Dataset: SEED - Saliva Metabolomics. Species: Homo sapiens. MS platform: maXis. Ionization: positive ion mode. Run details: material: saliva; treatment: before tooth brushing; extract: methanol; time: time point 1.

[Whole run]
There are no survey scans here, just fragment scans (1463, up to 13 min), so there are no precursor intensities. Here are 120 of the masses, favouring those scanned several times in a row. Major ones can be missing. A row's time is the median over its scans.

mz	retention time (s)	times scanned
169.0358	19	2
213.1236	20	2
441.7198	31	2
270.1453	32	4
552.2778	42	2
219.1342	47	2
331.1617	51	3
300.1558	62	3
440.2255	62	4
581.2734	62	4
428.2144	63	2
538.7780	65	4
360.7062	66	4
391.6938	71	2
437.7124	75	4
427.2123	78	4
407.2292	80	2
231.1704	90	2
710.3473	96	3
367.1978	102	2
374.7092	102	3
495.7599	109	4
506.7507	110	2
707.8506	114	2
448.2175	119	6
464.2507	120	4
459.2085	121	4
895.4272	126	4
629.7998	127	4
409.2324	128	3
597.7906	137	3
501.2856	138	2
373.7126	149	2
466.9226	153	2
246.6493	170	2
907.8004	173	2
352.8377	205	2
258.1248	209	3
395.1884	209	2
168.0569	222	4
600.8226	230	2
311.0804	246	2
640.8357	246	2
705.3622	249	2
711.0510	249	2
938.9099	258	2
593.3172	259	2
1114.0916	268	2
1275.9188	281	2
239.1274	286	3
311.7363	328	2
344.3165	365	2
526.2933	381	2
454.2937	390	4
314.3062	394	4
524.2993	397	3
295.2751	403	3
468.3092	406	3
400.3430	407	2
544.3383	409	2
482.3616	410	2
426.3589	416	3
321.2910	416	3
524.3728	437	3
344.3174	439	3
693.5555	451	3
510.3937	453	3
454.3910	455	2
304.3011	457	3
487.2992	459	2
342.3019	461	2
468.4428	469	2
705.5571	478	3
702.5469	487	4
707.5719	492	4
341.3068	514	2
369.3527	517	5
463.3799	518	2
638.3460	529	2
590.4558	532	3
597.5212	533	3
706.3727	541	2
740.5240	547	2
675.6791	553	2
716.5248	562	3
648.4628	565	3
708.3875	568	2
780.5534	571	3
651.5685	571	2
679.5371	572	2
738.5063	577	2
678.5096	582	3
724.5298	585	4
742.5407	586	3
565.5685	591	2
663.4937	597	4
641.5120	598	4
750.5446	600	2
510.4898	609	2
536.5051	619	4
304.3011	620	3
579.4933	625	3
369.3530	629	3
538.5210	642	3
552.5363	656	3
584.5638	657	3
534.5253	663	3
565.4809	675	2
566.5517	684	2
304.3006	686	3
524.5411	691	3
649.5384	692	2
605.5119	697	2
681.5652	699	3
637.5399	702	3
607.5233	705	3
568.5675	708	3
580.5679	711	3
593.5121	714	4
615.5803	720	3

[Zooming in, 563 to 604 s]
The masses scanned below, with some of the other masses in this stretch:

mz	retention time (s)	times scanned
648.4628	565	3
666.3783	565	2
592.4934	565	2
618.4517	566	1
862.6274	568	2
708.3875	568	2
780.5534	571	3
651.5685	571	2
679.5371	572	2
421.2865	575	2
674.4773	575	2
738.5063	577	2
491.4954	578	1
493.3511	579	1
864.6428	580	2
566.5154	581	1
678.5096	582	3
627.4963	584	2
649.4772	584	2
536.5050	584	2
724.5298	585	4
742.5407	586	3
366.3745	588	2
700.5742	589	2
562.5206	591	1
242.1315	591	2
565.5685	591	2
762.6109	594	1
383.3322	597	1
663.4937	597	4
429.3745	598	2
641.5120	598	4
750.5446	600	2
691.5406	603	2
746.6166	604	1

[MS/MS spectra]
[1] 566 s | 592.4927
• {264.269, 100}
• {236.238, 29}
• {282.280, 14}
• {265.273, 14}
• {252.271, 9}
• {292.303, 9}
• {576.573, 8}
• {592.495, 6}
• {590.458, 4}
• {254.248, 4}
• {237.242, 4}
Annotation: Tentative formulas, best first: C36H66NO5+, score 0.24.

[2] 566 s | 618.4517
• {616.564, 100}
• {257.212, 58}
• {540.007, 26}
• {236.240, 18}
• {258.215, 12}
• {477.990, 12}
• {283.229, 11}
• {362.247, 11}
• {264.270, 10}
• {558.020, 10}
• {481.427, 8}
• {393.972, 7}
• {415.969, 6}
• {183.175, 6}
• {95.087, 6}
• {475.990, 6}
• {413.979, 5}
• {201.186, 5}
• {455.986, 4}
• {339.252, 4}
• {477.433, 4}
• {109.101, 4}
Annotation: Ion formula probably C33H65NO7P+.

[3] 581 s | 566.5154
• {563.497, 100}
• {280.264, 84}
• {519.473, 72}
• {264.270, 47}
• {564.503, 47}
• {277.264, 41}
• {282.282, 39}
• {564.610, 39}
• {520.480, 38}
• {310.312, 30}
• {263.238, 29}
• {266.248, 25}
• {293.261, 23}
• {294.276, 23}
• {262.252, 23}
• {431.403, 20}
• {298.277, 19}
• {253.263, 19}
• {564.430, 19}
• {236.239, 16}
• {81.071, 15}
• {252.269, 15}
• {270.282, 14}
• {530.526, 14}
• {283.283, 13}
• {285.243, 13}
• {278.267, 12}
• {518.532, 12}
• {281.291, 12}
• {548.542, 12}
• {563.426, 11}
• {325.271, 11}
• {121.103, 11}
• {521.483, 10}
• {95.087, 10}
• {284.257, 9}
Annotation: Ion formula probably C35H68NO4+.

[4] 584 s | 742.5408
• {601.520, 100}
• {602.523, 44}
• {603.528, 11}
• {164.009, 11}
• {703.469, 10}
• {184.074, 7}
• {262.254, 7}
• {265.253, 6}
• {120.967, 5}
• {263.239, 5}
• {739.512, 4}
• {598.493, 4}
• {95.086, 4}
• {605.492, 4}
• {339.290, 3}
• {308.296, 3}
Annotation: Composition C41H77NO8P+; not identified further. Class: Glycerophospholipids.
Assigned peaks:
  601.520 C39H69O4+ (loss of C2H8NO4P)
  265.253 C18H33O+
  262.254 C18H32N+
  184.074 C5H15NO4P+

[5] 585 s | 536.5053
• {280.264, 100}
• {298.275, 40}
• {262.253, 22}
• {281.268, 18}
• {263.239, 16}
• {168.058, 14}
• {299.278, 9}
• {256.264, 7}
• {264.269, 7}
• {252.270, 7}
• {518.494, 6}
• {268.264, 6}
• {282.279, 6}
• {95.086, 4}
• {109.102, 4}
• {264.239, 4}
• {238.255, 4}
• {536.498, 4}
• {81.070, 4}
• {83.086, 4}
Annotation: Composition C34H66NO3+; not identified further.
Assigned peaks:
  518.494 C34H64NO2+ (loss of H2O)
  298.275 C18H36NO2+
  282.279 C18H36NO+
  280.264 C18H34NO+
  268.264 C17H34NO+
  264.269 C18H34N+
  263.239 C18H31O+
  262.253 C18H32N+
  256.264 C16H34NO+
  252.270 C17H34N+
  238.255 C16H32N+
  109.102 C8H13+
  95.086 C7H11+

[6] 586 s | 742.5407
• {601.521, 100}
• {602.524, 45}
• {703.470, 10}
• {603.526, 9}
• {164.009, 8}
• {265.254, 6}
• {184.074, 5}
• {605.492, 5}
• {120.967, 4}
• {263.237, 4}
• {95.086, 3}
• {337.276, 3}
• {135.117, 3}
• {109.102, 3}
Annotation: Composition C41H77NO8P+; not identified further.
Assigned peaks:
  605.492 C34H70O6P+ (loss of C7H7NO2)
  601.521 C39H69O4+ (loss of C2H8NO4P)
  265.254 C18H33O+
  184.074 C5H15NO4P+

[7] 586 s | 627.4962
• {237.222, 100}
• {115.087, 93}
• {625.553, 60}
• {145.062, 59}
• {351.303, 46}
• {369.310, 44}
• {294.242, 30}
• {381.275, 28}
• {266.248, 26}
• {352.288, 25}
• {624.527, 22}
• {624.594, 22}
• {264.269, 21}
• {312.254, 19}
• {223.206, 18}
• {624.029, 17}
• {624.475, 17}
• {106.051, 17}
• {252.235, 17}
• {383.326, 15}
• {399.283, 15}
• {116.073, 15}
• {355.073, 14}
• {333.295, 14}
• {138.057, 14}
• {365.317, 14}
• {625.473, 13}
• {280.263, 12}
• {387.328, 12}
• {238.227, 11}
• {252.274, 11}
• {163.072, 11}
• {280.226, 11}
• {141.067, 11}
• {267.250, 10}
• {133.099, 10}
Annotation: Tentatively CCCCCCCCCCCCCCCCCC(=O)OC(CCCCC)CCCCCC(=O)NCC(=O)NC(CO)C(=O)O or a related isomer (C35H66N2O7, [M+H]+). A better scan would help confirm this.
Assigned peaks:
  383.326 C22H43N2O3+
  381.275 C21H37N2O4+
  369.310 C21H41N2O3+
  365.317 C22H41N2O2+
  351.303 C21H39N2O2+
  312.254 C18H34NO3+
  280.263 C18H34NO+
  266.248 C17H32NO+
  264.269 C18H34N+
  237.222 C16H29O+
  223.206 C15H27O+
  163.072 C5H11N2O4+
  145.062 C5H9N2O3+
  141.067 C6H9N2O2+
  115.087 C5H11N2O+
  106.051 C3H8NO3+

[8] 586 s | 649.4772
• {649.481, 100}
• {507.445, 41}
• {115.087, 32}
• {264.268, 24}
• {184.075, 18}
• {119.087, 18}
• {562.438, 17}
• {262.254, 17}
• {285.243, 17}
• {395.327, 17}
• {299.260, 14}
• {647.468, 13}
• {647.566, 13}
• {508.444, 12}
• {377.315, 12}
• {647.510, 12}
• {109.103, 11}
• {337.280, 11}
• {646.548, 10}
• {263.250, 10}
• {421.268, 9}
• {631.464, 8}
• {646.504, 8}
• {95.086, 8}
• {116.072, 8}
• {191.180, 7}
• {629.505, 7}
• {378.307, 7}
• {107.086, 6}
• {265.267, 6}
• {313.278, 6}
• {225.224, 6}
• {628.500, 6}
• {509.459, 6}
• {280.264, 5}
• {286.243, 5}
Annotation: Appears at about the same time as scan 7, and together they fit one molecule, C35H66N2O7, as [M+H]+ there and [M+Na]+ here. From this scan alone: By mass alone: 116.072 C5H10NO2+, 115.087 C5H11N2O+, 107.086 C8H11+, 95.086 C7H11+.

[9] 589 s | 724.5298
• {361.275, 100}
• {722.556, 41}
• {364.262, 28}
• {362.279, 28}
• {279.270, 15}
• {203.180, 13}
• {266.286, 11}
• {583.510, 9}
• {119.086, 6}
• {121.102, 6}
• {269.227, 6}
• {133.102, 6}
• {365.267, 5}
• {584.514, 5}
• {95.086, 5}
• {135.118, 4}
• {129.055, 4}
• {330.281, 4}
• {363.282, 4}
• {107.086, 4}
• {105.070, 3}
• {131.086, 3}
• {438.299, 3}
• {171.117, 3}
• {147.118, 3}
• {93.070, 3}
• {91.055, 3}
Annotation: Ion C41H75NO7P+, likely [M+H]+ of C41H74NO7P; structure open.
Assigned peaks:
  583.510 C39H67O3+ (loss of C2H8NO4P)
  364.262 C18H39NO4P+
  361.275 C23H37O3+
  330.281 C22H36NO+
  279.270 C19H35O+
  269.227 C20H29+
  266.286 C18H36N+
  203.180 C15H23+
  135.118 C10H15+
  133.102 C10H13+
  129.055 C6H9O3+
  121.102 C9H13+
  119.086 C9H11+
  95.086 C7H11+

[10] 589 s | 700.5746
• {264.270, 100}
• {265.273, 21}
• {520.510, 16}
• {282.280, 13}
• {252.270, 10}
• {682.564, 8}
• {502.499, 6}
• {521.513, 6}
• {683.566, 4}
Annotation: [M+H]+ of HexCer 18:1;O2/16:0, C40H77NO8 (rule-based lipid annotation).
Assigned peaks:
  682.564 C40H76NO7+ (loss of H2O)
  520.510 C34H66NO2+ (loss of C6H12O6)
  502.499 C34H64NO+ (loss of C6H14O7)
  282.280 C18H36NO+
  264.270 C18H34N+
  252.270 C17H34N+

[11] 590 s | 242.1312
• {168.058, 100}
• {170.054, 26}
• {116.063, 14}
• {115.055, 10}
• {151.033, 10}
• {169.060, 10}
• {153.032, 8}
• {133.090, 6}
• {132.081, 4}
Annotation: threo-Dihydrobupropion, CC(NC(C)(C)C)C(O)c1cccc(Cl)c1 or a close isomer (C13H20ClNO, [M+H]+). Class: Benzene and substituted derivatives.
Assigned peaks:
  168.058 C9H11ClN+ (loss of C4H10O)
  132.081 C9H10N+
  116.063 C9H8+•
  115.055 C9H7+
Ranked candidates for C13H20ClNO [M+H]+:
  threo-Dihydrobupropion, CC(NC(C)(C)C)C(O)c1cccc(Cl)c1, p=0.46
  none of these, p=0.54

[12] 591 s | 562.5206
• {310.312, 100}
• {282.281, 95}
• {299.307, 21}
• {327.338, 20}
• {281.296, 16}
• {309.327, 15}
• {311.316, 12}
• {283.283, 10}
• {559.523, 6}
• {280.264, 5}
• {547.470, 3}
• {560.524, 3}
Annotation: Ion formula probably C36H68NO3+. Another ion of the same compound would help confirm this.
Assigned peaks:
  310.312 C20H40NO+
  282.281 C18H36NO+
  280.264 C18H34NO+

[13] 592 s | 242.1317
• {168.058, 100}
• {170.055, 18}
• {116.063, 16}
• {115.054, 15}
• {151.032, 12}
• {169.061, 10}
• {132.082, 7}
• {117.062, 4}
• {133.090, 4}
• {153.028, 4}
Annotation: threo-Dihydrobupropion, CC(NC(C)(C)C)C(O)c1cccc(Cl)c1 or a close isomer (C13H20ClNO, [M+H]+).
Assigned peaks:
  168.058 C9H11ClN+ (loss of C4H10O)
  116.063 C9H8+•
  115.054 C9H7+
Ranked candidates for C13H20ClNO [M+H]+:
  threo-Dihydrobupropion, CC(NC(C)(C)C)C(O)c1cccc(Cl)c1, p=0.46
  none of these, p=0.54

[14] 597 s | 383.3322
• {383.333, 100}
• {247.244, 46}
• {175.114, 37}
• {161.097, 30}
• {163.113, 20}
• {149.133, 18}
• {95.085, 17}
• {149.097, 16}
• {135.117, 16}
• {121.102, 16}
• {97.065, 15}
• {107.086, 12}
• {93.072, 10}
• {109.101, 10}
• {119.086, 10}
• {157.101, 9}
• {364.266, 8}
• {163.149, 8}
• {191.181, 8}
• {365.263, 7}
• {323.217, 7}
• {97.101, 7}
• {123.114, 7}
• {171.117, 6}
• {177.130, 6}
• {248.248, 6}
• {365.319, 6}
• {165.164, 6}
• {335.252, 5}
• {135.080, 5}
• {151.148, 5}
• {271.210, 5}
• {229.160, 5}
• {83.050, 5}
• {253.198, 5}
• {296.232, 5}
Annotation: [M+H]+ of C27H42O; best candidate, uncertain: CC(C)CCCC(C)C1CCC2C3=CC=C4CC(=O)CCC4(C)C3CCC21C. Class: Steroids and steroid derivatives.
Assigned peaks:
  383.333 C27H43O+ precursor
  247.244 C18H31+ (loss of C9H12O)
  229.160 C16H21O+ (loss of C11H22)
  191.181 C14H23+ (loss of C13H20O)
  171.117 C13H15+
  165.164 C12H21+
  163.149 C12H19+
  163.113 C11H15O+
  161.097 C11H13O+
  157.101 C12H13+
  151.148 C11H19+
  149.133 C11H17+
  149.097 C10H13O+
  135.117 C10H15+
  135.080 C9H11O+
  121.102 C9H13+
  119.086 C9H11+
  109.101 C8H13+
  107.086 C8H11+
  97.101 C7H13+
  97.065 C6H9O+
  95.085 C7H11+
  83.050 C5H7O+
Ranked candidates for C27H42O [M+H]+:
  CC(C)CCCC(C)C1CCC2C3=CC=C4CC(=O)CCC4(C)C3CCC21C, p=0.63
  3,5-cholestadien-7-one, CC(C)CCCC(C)C1CCC2C3C(=O)C=C4C=CCCC4(C)C3CCC12C, p=0.10
  none of these, p=0.27

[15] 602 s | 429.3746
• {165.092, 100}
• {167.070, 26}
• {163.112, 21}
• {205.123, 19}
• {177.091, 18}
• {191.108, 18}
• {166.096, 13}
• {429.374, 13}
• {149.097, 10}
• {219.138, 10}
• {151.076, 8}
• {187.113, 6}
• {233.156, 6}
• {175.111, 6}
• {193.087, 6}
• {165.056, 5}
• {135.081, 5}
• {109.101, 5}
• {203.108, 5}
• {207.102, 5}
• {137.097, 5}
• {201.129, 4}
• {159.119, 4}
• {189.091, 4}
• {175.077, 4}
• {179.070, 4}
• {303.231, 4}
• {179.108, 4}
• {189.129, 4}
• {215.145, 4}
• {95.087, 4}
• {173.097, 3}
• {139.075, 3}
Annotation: Composition C29H49O2+; not identified further.
Assigned peaks:
  429.374 C29H49O2+ precursor
  219.138 C14H19O2+
  205.123 C13H17O2+
  203.108 C13H15O2+
  201.129 C14H17O+
  191.108 C12H15O2+
  189.091 C12H13O2+
  187.113 C13H15O+
  177.091 C11H13O2+
  165.092 C10H13O2+
  163.112 C11H15O+
  151.076 C9H11O2+
  149.097 C10H13O+
  137.097 C9H13O+
  135.081 C9H11O+
  109.101 C8H13+

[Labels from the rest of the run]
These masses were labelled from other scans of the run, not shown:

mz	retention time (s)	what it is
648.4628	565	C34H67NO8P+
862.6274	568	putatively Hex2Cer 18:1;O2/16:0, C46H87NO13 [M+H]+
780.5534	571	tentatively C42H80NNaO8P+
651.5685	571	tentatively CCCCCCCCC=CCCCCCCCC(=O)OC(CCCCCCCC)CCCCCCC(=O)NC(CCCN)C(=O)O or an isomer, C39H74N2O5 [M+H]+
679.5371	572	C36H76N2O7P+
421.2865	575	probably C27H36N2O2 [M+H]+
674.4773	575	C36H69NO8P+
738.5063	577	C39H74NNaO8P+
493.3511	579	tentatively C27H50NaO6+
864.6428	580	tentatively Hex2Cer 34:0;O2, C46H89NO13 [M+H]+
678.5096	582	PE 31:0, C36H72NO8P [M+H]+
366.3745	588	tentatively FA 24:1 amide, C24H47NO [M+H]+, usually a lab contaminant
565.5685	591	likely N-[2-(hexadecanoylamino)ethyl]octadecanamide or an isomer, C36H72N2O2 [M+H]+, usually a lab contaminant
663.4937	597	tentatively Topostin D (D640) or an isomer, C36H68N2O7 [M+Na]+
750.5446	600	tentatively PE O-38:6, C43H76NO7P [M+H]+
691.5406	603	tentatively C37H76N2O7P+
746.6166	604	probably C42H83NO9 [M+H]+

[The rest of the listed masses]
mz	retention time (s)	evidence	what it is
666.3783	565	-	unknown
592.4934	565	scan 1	unknown
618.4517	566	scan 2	tentatively C33H65NO7P+
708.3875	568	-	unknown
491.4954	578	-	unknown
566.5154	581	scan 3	tentatively C35H68NO4+
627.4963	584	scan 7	tentatively CCCCCCCCCCCCCCCCCC(=O)OC(CCCCC)CCCCCC(=O)NCC(=O)NC(CO)C(=O)O or an isomer, C35H66N2O7 [M+H]+
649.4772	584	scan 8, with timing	probably [M+Na]+ of the molecule that gives 627.4963 (C35H66N2O7)
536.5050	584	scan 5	C34H66NO3+
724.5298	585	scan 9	probably C41H74NO7P [M+H]+
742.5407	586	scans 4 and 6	C41H77NO8P+
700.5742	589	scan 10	HexCer 18:1;O2/16:0, C40H77NO8 [M+H]+
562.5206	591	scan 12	tentatively C36H68NO3+
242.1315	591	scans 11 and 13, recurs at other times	threo-Dihydrobupropion or an isomer, C13H20ClNO [M+H]+ (perhaps background, or a peak's tail)
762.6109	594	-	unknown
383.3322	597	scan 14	tentatively CC(C)CCCC(C)C1CCC2C3=CC=C4CC(=O)CCC4(C)C3CCC21C, C27H42O [M+H]+
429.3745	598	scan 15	C29H49O2+
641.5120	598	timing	probably [M+H]+ of the molecule that gives 663.4937 (tentatively Topostin D (D640) or an isomer)

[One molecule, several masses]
- At 584 s, 2 masses probably come from one molecule, tentatively CCCCCCCCCCCCCCCCCC(=O)OC(CCCCC)CCCCCC(=O)NCC(=O)NC(CO)C(=O)O or an isomer (C35H66N2O7): 627.4963 [M+H]+ and 649.4772 [M+Na]+.
- At 597 s, 2 masses probably come from one molecule, tentatively Topostin D (D640) or an isomer (C36H68N2O7): 663.4937 [M+Na]+ and 641.5120 [M+H]+.